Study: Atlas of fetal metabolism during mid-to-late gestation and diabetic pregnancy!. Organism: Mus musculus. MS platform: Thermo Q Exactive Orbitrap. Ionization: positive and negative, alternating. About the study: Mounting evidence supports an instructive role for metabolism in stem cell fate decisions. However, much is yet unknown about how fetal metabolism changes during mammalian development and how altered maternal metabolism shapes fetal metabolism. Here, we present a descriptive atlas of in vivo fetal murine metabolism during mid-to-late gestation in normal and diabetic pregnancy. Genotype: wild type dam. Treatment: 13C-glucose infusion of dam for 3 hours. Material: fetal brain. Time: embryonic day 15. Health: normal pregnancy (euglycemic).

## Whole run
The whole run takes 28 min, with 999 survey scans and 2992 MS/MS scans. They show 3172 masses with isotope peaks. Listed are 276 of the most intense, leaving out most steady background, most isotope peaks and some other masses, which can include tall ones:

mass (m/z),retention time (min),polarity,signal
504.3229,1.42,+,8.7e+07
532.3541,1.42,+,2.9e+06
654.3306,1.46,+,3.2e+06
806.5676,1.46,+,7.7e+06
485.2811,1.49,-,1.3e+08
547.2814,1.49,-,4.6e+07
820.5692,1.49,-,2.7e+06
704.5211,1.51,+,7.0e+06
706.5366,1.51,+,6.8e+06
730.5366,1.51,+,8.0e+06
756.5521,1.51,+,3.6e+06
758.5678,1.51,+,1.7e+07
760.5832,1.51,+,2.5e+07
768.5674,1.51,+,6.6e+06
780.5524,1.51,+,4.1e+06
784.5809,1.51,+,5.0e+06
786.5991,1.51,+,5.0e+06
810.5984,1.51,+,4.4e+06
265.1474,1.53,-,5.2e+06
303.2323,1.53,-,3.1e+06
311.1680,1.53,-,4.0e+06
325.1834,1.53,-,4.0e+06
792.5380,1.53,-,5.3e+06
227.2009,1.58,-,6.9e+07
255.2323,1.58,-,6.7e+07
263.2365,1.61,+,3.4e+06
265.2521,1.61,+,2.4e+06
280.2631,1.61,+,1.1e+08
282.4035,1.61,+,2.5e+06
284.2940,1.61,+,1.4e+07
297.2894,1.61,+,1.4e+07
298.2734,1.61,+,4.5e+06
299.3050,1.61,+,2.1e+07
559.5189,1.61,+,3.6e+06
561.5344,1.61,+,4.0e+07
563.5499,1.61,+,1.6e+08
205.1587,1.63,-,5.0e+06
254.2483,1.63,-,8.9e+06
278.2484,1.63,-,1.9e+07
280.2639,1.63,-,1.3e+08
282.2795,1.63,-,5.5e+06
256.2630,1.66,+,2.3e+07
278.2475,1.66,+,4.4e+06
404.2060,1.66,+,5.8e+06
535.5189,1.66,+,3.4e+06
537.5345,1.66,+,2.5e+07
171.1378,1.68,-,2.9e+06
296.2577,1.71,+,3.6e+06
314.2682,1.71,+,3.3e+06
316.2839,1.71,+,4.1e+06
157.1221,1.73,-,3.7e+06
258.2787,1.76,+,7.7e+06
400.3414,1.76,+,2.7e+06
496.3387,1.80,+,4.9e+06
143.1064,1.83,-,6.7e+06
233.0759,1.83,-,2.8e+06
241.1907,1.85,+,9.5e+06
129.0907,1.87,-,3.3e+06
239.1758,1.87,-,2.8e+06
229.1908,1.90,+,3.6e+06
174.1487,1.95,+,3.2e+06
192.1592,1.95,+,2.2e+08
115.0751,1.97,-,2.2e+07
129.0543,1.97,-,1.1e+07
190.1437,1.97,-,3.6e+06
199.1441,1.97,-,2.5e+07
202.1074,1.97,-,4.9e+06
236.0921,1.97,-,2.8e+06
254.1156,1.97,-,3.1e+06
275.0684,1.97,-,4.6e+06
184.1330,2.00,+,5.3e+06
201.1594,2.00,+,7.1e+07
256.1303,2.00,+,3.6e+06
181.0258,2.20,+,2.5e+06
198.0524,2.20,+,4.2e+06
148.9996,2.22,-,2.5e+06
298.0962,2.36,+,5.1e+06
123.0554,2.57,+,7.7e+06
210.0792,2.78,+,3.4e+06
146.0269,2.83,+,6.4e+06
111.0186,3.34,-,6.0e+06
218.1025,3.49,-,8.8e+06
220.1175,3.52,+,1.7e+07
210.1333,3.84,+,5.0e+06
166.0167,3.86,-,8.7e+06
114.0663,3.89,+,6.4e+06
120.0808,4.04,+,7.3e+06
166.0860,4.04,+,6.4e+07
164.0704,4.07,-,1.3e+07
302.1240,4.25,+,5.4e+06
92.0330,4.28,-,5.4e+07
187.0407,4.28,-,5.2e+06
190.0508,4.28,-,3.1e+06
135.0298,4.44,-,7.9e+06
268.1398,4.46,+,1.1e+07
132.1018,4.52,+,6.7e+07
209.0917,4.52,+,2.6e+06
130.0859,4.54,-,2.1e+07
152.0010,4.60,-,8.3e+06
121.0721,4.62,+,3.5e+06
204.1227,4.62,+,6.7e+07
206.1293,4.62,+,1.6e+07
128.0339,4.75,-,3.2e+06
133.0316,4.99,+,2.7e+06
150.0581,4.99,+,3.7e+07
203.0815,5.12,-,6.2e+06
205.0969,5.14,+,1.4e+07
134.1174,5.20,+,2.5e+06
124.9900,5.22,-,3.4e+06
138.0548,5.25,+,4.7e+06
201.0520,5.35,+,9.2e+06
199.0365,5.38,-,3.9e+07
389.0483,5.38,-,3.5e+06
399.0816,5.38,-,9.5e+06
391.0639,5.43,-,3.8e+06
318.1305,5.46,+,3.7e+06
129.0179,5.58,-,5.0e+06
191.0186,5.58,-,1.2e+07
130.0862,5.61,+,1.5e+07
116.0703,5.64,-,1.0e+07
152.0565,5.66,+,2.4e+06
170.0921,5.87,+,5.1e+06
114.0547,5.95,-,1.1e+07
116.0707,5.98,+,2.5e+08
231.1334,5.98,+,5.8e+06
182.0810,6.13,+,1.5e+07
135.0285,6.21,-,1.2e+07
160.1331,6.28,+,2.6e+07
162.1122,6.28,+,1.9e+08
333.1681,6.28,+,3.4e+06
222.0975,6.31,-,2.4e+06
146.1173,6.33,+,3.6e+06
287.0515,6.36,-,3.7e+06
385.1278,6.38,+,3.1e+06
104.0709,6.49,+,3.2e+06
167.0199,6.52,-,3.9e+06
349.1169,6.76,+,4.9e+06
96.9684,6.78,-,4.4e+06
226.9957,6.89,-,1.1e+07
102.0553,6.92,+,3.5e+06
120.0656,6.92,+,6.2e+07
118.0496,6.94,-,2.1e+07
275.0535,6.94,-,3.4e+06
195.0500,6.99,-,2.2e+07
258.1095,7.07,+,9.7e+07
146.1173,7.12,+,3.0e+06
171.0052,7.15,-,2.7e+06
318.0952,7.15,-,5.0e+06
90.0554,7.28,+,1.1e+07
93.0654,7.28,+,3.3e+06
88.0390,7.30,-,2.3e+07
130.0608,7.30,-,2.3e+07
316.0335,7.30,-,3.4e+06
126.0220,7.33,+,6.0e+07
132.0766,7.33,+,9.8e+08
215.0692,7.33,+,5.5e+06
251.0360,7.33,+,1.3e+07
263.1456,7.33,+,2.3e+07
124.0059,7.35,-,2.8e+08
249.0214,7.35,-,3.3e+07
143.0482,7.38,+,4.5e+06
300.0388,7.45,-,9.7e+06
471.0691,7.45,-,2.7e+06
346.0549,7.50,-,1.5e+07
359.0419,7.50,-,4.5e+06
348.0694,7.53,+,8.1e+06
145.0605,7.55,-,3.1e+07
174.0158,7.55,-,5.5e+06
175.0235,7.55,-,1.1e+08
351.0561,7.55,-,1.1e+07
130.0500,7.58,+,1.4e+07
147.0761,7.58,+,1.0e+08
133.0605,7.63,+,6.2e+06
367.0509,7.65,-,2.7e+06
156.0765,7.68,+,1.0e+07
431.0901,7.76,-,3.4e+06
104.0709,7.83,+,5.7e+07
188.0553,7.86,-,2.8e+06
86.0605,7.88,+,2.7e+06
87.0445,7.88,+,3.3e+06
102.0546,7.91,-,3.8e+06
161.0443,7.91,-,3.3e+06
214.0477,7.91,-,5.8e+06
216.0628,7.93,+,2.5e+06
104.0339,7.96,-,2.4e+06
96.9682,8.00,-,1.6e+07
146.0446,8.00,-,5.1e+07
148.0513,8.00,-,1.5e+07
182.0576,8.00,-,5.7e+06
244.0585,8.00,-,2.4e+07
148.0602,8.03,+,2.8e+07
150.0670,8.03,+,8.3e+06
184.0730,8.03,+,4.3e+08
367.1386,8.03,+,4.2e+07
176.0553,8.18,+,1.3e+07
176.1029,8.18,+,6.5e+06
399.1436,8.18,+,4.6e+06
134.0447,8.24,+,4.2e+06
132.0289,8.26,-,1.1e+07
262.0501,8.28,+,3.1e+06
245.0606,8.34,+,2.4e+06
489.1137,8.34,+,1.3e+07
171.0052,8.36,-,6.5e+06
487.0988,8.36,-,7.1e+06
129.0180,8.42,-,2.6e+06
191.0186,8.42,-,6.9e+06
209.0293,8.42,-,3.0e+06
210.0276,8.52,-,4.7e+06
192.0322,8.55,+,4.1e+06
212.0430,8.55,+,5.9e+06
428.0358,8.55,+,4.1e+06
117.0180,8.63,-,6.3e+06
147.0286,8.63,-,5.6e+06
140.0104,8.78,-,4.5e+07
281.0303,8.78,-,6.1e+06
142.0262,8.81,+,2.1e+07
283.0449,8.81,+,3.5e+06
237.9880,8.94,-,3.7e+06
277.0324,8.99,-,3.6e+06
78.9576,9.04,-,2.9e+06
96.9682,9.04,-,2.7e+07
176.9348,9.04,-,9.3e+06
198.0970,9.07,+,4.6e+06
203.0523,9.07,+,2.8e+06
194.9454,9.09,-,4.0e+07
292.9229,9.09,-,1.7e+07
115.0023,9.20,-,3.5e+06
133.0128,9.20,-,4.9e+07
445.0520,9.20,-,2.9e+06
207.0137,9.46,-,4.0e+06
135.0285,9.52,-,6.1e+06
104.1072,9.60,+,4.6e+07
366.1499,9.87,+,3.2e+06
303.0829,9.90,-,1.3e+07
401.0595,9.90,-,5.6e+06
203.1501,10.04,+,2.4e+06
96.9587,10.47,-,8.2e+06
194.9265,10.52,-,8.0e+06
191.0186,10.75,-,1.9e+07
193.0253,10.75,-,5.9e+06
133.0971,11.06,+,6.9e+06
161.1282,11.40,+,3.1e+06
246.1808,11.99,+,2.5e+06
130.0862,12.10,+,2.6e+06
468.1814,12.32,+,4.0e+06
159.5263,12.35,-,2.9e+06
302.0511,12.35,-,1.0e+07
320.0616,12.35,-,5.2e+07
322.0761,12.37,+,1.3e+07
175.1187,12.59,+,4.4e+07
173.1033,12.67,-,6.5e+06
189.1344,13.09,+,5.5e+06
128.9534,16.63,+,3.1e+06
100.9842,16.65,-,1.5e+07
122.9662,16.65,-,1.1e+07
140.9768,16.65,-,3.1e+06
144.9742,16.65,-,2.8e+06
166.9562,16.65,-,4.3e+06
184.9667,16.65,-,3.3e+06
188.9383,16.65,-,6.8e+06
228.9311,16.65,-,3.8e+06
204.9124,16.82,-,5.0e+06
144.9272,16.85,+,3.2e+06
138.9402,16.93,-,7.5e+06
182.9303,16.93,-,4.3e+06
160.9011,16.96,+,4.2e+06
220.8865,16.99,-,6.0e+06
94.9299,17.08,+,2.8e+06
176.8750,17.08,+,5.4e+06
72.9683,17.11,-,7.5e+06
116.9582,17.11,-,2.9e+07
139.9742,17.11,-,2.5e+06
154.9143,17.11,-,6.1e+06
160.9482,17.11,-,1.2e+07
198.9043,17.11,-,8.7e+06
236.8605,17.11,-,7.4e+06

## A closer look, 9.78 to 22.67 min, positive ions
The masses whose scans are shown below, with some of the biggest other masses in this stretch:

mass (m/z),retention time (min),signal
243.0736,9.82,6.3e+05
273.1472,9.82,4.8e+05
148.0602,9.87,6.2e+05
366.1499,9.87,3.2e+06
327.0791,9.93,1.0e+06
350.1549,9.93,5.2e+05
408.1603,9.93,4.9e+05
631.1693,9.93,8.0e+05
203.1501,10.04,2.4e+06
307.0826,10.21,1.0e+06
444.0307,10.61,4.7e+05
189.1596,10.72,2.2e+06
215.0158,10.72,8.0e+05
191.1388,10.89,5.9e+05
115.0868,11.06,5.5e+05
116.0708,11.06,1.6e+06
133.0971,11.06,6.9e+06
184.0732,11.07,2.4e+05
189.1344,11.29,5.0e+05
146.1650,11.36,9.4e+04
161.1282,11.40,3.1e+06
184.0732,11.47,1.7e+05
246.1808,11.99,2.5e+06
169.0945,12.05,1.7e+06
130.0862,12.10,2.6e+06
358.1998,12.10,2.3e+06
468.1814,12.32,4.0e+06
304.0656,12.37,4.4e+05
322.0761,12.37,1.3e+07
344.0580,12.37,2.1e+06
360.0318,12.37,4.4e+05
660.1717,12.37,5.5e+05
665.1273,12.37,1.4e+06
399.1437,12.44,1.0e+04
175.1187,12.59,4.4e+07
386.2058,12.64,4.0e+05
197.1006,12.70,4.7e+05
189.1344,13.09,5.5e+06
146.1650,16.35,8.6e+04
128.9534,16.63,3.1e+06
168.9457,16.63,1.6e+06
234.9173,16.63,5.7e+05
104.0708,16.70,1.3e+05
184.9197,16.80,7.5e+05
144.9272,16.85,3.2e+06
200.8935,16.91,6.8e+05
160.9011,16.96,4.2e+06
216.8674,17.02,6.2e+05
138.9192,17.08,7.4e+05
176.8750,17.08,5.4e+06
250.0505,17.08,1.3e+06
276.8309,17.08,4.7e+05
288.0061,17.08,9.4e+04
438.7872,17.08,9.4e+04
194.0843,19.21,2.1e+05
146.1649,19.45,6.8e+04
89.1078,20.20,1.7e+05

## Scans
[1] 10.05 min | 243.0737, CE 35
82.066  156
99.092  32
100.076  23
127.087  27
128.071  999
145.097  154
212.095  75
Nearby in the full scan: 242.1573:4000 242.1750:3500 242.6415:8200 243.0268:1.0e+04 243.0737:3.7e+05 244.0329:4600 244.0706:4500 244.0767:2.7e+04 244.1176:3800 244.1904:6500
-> Likely formula C6H15N2O6P ([M+H]+, ion C6H16N2O6P+). Confidence 0.99.
Chance of each structure for C6H15N2O6P [M+H]+: 5-phosphonooxy-lysine, NCC(CCC(N)C(=O)O)OP(=O)(O)O (0.33) | other (0.67)
Peak assignments: m/z 82.066 C5H8N+ | m/z 128.071 C6H10NO2+ | m/z 145.097 C6H13N2O2+ (loss of H3PO4)

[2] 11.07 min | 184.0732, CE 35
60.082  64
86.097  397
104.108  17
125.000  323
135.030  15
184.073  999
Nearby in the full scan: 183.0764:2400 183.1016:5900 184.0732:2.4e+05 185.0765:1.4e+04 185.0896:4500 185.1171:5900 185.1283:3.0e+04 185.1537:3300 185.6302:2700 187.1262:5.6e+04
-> Best structure, with high confidence: Phosphocholine, C[N+](C)(C)CCOP(=O)([O-])O (C5H15NO4P, [M]+). Confidence 0.96.
Chance of each structure for C5H14NO4P [M]+: Phosphocholine, C[N+](C)(C)CCOP(=O)([O-])O (0.96) | other (0.04)
Peak assignments: m/z 60.082 C3H10N+ protonated trimethylamine | m/z 86.097 C5H12N+ (loss of H3PO4) | m/z 104.108 C5H14NO+ choline | m/z 125.000 C2H6O4P+ (loss of C3H9N) | m/z 184.073 C5H15NO4P+ (precursor)

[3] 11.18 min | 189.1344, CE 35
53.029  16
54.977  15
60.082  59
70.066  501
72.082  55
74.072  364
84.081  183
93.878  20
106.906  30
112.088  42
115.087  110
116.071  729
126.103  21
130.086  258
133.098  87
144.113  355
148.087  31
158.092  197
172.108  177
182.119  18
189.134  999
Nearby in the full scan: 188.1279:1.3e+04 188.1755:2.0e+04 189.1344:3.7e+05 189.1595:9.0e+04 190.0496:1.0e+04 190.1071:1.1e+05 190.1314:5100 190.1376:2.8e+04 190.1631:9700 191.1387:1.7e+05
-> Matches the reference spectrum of Targinine. Formula C7H16N4O2, ion [M+H]+, structure CNC(=N)NCCCC(N)C(=O)O.
Peak assignments: m/z 70.066 C4H8N+ | m/z 72.082 C4H10N+ | m/z 112.088 C5H10N3+ (loss of C2H7NO2) | m/z 115.087 C5H11N2O+ (loss of C2H6N2O) | m/z 116.071 C5H10NO2+ from *CCCC(N)C(=O)O | m/z 126.103 C6H12N3+ (loss of CH5NO2) | m/z 133.098 C5H13N2O2+ from *NCCCC(N)C(=O)O | m/z 144.113 C6H14N3O+ (loss of CH3NO) | m/z 158.092 C6H12N3O2+ (loss of CH5N) | m/z 172.108 C7H14N3O2+ (loss of NH3) | m/z 189.134 C7H17N4O2+ (precursor)

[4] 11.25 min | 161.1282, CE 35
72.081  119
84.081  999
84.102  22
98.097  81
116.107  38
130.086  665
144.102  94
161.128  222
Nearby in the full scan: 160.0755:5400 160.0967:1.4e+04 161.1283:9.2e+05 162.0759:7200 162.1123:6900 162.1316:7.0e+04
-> Level 2: N-Methyllysine | C7H16N2O2 | [M+H]+ | CNCCCCC(N)C(=O)O.
Peak assignments: m/z 84.081 C5H10N+ (loss of C2H7NO2) | m/z 98.097 C6H12N+ (loss of CH5NO2) | m/z 116.107 C6H14NO+ (loss of CH3NO) | m/z 130.086 C6H12NO2+ (loss of CH5N) | m/z 144.102 C7H14NO2+ (loss of NH3) | m/z 161.128 C7H17N2O2+ (precursor)

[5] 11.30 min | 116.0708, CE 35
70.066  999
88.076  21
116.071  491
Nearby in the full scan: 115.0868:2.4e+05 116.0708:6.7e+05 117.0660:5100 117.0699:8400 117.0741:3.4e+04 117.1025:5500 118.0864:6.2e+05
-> Best structure, with high confidence: Proline, O=C(O)C1CCCN1 (C5H9NO2, [M+H]+). Confidence 0.91. Likely class: Carboxylic acids and derivatives.
Chance of each structure for C5H9NO2 [M+H]+: Proline, O=C(O)C1CCCN1 (0.91) | other (0.09)
Peak assignments: m/z 70.066 C4H8N+ pyrrolinium (proline/pyrrolidine immonium) | m/z 116.071 C5H10NO2+ (precursor)

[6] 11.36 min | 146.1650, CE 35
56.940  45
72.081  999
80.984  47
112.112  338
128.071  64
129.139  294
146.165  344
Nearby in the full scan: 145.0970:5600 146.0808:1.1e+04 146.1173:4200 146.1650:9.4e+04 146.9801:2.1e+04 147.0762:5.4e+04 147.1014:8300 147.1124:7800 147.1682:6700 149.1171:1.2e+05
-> Likely spermidine, NCCCCNCCCN or a close isomer (C7H19N3, [M+H]+). Confidence 0.89.
Chance of each structure for C7H19N3 [M+H]+: spermidine, NCCCCNCCCN (0.45) | other (0.55)
Peak assignments: m/z 72.081 C4H10N+ (loss of C3H10N2) | m/z 129.139 C7H17N2+ (loss of NH3) | m/z 146.165 C7H20N3+ (precursor)

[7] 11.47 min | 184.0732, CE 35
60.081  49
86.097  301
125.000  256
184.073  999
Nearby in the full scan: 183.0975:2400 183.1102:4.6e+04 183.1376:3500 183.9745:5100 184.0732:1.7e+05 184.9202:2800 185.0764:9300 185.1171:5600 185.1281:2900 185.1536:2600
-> Best structure, with high confidence: Phosphocholine, C[N+](C)(C)CCOP(=O)([O-])O (C5H15NO4P, [M]+). Confidence 0.96.
Chance of each structure for C5H14NO4P [M]+: Phosphocholine, C[N+](C)(C)CCOP(=O)([O-])O (0.96) | other (0.04)
Peak assignments: m/z 60.081 C3H10N+ protonated trimethylamine | m/z 86.097 C5H12N+ (loss of H3PO4) | m/z 125.000 C2H6O4P+ (loss of C3H9N) | m/z 184.073 C5H15NO4P+ (precursor)

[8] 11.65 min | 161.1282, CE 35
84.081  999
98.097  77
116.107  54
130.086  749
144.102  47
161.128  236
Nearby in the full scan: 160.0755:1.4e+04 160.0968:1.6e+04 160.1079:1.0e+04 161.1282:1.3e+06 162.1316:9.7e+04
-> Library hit: N-Methyllysine; C7H16N2O2; [M+H]+; CNCCCCC(N)C(=O)O.
Peak assignments: m/z 84.081 C5H10N+ (loss of C2H7NO2) | m/z 98.097 C6H12N+ (loss of CH5NO2) | m/z 116.107 C6H14NO+ (loss of CH3NO) | m/z 130.086 C6H12NO2+ (loss of CH5N) | m/z 144.102 C7H14NO2+ (loss of NH3) | m/z 161.128 C7H17N2O2+ (precursor)

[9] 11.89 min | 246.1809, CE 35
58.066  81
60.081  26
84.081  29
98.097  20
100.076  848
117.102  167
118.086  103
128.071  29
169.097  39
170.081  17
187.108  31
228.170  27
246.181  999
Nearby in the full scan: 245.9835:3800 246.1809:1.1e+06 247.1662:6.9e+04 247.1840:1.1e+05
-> Likely formula C11H24N3O3 ([M]+, ion C11H24N3O3+). Confidence 0.71.
Chance of each structure for C11H24N3O3 [M]+: C[N+](C)(C)CC(=O)NCCCCC(N)C(=O)O (0.22) | C[N+](C)(C)CC(=O)NC(CCCCN)C(=O)O (in silico) (0.12) | other (0.66)
Peak assignments: m/z 58.066 C3H8N+ | m/z 100.076 C5H10NO+ | m/z 117.102 C5H13N2O+ | m/z 118.086 C5H12NO2+ | m/z 169.097 C8H13N2O2+ | m/z 246.181 C11H24N3O3+ (precursor)

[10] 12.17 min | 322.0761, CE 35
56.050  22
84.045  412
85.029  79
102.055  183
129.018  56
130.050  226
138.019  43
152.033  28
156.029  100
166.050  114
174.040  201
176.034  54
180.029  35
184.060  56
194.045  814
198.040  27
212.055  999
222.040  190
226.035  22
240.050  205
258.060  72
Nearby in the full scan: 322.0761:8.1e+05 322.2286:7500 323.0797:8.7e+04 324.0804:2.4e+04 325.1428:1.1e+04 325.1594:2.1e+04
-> Likely formula C11H15NO10 ([M+H]+, ion C11H16NO10+). Confidence 1.00.
Peak assignments: m/z 84.045 C4H6NO+ | m/z 85.029 C4H5O2+ | m/z 102.055 C4H8NO2+ | m/z 129.018 C5H5O4+ | m/z 130.050 C5H8NO3+ | m/z 138.019 C6H4NO3+ | m/z 156.029 C6H6NO4+ | m/z 166.050 C8H8NO3+ | m/z 174.040 C6H8NO5+ | m/z 176.034 C9H6NO3+ | m/z 184.060 C8H10NO4+ | m/z 194.045 C9H8NO4+ | m/z 212.055 C9H10NO5+ | m/z 222.040 C10H8NO5+ | m/z 240.050 C10H10NO6+ | m/z 258.060 C10H12NO7+ (loss of CH2O2 + H2O)

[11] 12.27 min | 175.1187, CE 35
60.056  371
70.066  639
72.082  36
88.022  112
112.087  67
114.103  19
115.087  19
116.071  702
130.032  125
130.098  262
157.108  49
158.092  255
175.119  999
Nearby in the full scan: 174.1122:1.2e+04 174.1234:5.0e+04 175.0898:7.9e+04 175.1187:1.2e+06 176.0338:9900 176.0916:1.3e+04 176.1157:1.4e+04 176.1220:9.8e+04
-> C6H14N4O2, seen as [M+H]+. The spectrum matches Arginine, N=C(N)NCCCC(N)C(=O)O (MSI level 2).
Peak assignments: m/z 70.066 C4H8N+ | m/z 72.082 C4H10N+ | m/z 112.087 C5H10N3+ (loss of CH5NO2) | m/z 114.103 C5H12N3+ (loss of CH3NO2) | m/z 115.087 C5H11N2O+ (loss of CH4N2O) | m/z 116.071 C5H10NO2+ from *CCCC(N)C(=O)O | m/z 130.098 C5H12N3O+ (loss of CH3NO) | m/z 157.108 C6H13N4O+ (loss of H2O) | m/z 158.092 C6H12N3O2+ (loss of NH3) | m/z 175.119 C6H15N4O2+ (precursor)

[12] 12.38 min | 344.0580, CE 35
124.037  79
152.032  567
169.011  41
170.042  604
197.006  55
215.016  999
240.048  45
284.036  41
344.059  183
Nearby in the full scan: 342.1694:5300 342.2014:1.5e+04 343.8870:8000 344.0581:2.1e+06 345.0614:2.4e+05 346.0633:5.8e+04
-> This mass peaks at the same time as that of scan 10, and the two masses fit one molecule, C11H15NO10, as [M+H]+ there and [M+Na]+ here. The ion is then C11H15NNaO10+.
Chance of each structure for C11H15NO10 [M+Na]+: O=C(O)CCC(NC(=O)CC(O)(CC(=O)O)C(=O)O)C(=O)O (0.16) | O=C(O)CCC(NC(=O)C(O)(CC(=O)O)CC(=O)O)C(=O)O (0.05) | NC(CCC(=O)OC(CC(=O)O)(CC(=O)O)C(=O)O)C(=O)O (0.05) | NC(CCC(=O)O)C(=O)OC(CC(=O)O)(CC(=O)O)C(=O)O (0.04) | other (0.70)
Peak assignments: m/z 124.037 C4H7NNaO2+ | m/z 152.032 C5H7NNaO3+ | m/z 169.011 C5H6NaO5+ | m/z 170.042 C5H9NNaO4+ | m/z 197.006 C6H6NaO6+ | m/z 215.016 C6H8NaO7+ | m/z 240.048 C8H11NNaO6+ | m/z 284.036 C9H11NNaO8+ (loss of C2H4O2) | m/z 344.059 C11H15NNaO10+ (precursor)

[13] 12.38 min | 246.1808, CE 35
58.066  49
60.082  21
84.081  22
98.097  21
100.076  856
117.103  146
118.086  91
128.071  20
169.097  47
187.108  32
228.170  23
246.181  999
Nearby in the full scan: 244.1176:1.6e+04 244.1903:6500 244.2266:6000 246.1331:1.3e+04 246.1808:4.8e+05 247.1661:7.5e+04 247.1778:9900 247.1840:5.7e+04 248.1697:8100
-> Likely formula C11H24N3O3 ([M]+, ion C11H24N3O3+). Confidence 0.71.
Chance of each structure for C11H24N3O3 [M]+: C[N+](C)(C)CC(=O)NCCCCC(N)C(=O)O (0.22) | C[N+](C)(C)CC(=O)NC(CCCCN)C(=O)O (in silico) (0.12) | other (0.66)
Peak assignments: m/z 58.066 C3H8N+ | m/z 100.076 C5H10NO+ | m/z 117.103 C5H13N2O+ | m/z 118.086 C5H12NO2+ | m/z 169.097 C8H13N2O2+ | m/z 246.181 C11H24N3O3+ (precursor)

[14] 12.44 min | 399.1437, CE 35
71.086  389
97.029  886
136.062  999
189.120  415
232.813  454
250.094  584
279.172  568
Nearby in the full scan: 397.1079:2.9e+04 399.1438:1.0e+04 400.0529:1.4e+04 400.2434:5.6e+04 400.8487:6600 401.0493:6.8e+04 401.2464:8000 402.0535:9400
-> The ion is C15H23N6O5S+. Confidence 0.99.
Peak assignments: m/z 71.086 C5H11+ | m/z 97.029 C5H5O2+ | m/z 136.062 C5H6N5+ | m/z 250.094 C10H12N5O3+

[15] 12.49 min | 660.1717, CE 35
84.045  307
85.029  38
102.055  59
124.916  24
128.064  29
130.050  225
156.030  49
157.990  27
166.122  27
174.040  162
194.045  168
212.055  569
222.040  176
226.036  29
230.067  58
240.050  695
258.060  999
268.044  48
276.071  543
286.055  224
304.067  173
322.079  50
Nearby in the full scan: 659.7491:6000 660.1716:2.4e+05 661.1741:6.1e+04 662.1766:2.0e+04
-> This mass peaks at the same time as that of scan 10, and the two masses fit one molecule, C11H15NO10, as [M+H]+ there and [2M+NH4]+ here. That would make the ion C22H34N3O20+.
Peak assignments: m/z 84.045 C4H6NO+ | m/z 102.055 C4H8NO2+ | m/z 130.050 C5H8NO3+ | m/z 156.030 C6H6NO4+ | m/z 174.040 C6H8NO5+ | m/z 194.045 C9H8NO4+ | m/z 212.055 C9H10NO5+ | m/z 222.040 C10H8NO5+ | m/z 230.067 C9H12NO6+ | m/z 240.050 C10H10NO6+ | m/z 258.060 C10H12NO7+ | m/z 268.044 C11H10NO7+ | m/z 276.071 C10H14NO8+ | m/z 286.055 C11H12NO8+ | m/z 304.067 C11H14NO9+

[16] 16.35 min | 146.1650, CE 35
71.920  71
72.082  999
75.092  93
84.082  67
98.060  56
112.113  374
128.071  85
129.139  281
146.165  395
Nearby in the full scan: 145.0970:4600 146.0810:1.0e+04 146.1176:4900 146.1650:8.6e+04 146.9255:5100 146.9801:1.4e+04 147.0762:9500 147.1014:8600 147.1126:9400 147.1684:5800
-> Neutral formula C7H19N3 ([M+H]+); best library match spermidine, SMILES NCCCCNCCCN.
Peak assignments: m/z 72.082 C4H10N+ from *CCCCN | m/z 75.092 C3H11N2+ (loss of C4H9N) | m/z 129.139 C7H17N2+ (loss of NH3) | m/z 146.165 C7H20N3+ (precursor)

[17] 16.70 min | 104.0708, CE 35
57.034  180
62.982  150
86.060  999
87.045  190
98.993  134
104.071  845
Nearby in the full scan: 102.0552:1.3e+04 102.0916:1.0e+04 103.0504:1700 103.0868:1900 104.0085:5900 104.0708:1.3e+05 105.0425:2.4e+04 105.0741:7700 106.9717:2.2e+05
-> Likely formula C4H9NO2 ([M+H]+, ion C4H10NO2+). Confidence 0.98.
Peak assignments: m/z 57.034 C3H5O+ (loss of CH5NO) | m/z 86.060 C4H8NO+ (loss of H2O) | m/z 87.045 C4H7O2+ (loss of NH3) | m/z 104.071 C4H10NO2+ (precursor)

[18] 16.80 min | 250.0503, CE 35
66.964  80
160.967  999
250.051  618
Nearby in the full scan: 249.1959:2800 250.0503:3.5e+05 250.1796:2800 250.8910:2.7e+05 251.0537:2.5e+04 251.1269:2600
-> The ion is C7H17KNO4S+. This ion alone may not settle the call. Confidence 0.94.
Peak assignments: m/z 160.967 C3H6KO3S+ (loss of C4H11NO) | m/z 250.051 C7H17KNO4S+ (precursor)

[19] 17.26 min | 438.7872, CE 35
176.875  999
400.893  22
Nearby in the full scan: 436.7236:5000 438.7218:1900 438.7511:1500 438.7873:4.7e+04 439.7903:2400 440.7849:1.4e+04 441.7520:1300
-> Likely inorganic or metal-containing ion. Confidence 0.65.

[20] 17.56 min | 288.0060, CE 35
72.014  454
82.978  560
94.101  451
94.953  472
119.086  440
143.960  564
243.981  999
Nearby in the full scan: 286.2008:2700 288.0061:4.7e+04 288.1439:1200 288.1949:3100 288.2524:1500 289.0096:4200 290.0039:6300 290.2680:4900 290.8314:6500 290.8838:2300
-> Likely inorganic or metal-containing ion. Confidence 0.65.

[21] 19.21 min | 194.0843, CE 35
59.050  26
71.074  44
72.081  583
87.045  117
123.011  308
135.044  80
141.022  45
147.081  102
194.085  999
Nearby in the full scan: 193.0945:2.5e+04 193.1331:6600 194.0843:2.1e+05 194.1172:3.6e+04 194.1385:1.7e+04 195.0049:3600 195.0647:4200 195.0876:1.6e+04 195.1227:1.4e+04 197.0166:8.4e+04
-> Tentative composition C7H16NO3S+. Confidence 0.77.
Peak assignments: m/z 59.050 C3H7O+ | m/z 72.081 C4H10N+ | m/z 87.045 C4H7O2+ | m/z 123.011 C3H7O3S+ (loss of C4H9N) | m/z 194.085 C7H16NO3S+ (precursor)

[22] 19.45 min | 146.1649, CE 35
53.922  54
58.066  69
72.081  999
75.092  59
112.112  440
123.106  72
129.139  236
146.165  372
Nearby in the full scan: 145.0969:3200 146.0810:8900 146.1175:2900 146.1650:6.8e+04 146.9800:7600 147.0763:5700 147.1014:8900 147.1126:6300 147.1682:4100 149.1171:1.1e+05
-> spermidine, C7H19N3, [M+H]+, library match (level 2). SMILES NCCCCNCCCN Stereochemistry is not determined.
Peak assignments: m/z 58.066 C3H8N+ (loss of C4H12N2) | m/z 72.081 C4H10N+ from *CCCCN | m/z 75.092 C3H11N2+ (loss of C4H9N) | m/z 129.139 C7H17N2+ (loss of NH3) | m/z 146.165 C7H20N3+ (precursor)

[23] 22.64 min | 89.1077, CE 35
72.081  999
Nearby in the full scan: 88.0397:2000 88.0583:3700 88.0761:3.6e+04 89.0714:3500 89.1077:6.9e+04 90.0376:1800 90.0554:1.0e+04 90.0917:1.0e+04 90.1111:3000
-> The ion is C4H13N2+. This scan alone may not settle the call. Confidence 0.97.
Chance of each structure for C4H12N2 [M+H]+: Putrescine, NCCCCN (0.13) | 1,1-Dimethylethylenediamine, CN(C)CCN (0.05) | N-Ethylethylenediamine, CCNCCN (0.04) | other (0.78)
Peak assignments: m/z 72.081 C4H10N+ (loss of NH3)

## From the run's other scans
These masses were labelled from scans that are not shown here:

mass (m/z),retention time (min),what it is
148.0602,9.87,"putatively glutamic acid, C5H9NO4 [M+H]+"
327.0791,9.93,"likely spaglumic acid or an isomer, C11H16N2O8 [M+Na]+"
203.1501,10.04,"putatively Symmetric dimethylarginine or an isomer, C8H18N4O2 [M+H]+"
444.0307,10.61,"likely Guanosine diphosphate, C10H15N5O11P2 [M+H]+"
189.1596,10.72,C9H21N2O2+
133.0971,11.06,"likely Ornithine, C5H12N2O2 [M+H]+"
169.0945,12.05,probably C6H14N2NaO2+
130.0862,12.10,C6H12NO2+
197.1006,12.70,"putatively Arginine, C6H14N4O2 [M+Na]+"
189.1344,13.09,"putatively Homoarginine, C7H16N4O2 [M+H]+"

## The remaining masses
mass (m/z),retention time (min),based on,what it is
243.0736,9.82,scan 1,probably C6H15N2O6P [M+H]+
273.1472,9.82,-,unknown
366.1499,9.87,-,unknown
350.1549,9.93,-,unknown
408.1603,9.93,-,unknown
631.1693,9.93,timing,probably [2M+Na]+ of the molecule that gives 327.0791 (likely spaglumic acid or an isomer)
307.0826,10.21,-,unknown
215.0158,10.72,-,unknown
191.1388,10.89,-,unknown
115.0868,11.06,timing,probably [M+H-H2O]+ of the molecule that gives 133.0971 (likely Ornithine)
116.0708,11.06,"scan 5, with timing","Proline, C5H9NO2 [M+H]+, though it may just be [M+H-NH3]+ of the molecule that gives 133.0971 (likely Ornithine)"
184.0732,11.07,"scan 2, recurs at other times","Phosphocholine, C5H15NO4P [M]+ (perhaps background, or a peak's tail)"
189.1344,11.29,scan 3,"putatively Targinine, C7H16N4O2 [M+H]+"
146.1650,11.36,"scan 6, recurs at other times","likely spermidine or an isomer, C7H19N3 [M+H]+ (perhaps background, or a peak's tail)"
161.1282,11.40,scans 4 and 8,"putatively N-Methyllysine, C7H16N2O2 [M+H]+"
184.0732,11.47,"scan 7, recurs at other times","Phosphocholine, C5H15NO4P [M]+ (perhaps background, or a peak's tail)"
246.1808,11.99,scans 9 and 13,probably C11H24N3O3 [M]+
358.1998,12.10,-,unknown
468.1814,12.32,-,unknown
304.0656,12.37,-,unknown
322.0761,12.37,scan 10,probably C11H15NO10 [M+H]+
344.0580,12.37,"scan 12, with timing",probably [M+Na]+ of the molecule that gives 322.0761 (C11H15NO10)
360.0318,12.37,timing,probably [M+K]+ of the molecule that gives 322.0761 (C11H15NO10)
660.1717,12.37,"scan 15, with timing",probably [2M+NH4]+ of the molecule that gives 322.0761 (C11H15NO10)
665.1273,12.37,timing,probably [2M+Na]+ of the molecule that gives 322.0761 (C11H15NO10)
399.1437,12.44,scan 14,C15H23N6O5S+
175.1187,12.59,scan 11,"putatively Arginine, C6H14N4O2 [M+H]+"
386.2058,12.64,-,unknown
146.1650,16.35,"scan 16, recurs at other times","putatively spermidine, C7H19N3 [M+H]+ (perhaps background, or a peak's tail)"
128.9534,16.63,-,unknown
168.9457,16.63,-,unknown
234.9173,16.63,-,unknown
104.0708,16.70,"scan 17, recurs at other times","probably C4H9NO2 [M+H]+ (perhaps background, or a peak's tail)"
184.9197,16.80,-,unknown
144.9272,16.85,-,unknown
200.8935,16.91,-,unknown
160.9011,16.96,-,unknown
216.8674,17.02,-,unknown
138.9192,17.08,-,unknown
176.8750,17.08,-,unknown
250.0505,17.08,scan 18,probably C7H17KNO4S+
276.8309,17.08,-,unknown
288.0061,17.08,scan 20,probably an inorganic or metal-containing ion
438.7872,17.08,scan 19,probably an inorganic or metal-containing ion
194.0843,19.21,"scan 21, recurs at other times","tentatively C7H16NO3S+ (perhaps background, or a peak's tail)"
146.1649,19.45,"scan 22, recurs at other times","putatively spermidine, C7H19N3 [M+H]+ (perhaps background, or a peak's tail)"
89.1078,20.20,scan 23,probably C4H13N2+

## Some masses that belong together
- At 9.93 min, 2 masses probably come from one molecule, likely spaglumic acid or an isomer (C11H16N2O8): 327.0791 [M+Na]+ and 631.1693 [2M+Na]+.
- At 11.06 min, 2 masses probably come from one molecule, likely Ornithine (C5H12N2O2): 133.0971 [M+H]+ and 115.0868 [M+H-H2O]+.
- At 12.37 min, 5 masses probably come from one molecule, C11H15NO10: 322.0761 [M+H]+, 344.0580 [M+Na]+, 360.0318 [M+K]+, 665.1273 [2M+Na]+ and 660.1717 [2M+NH4]+.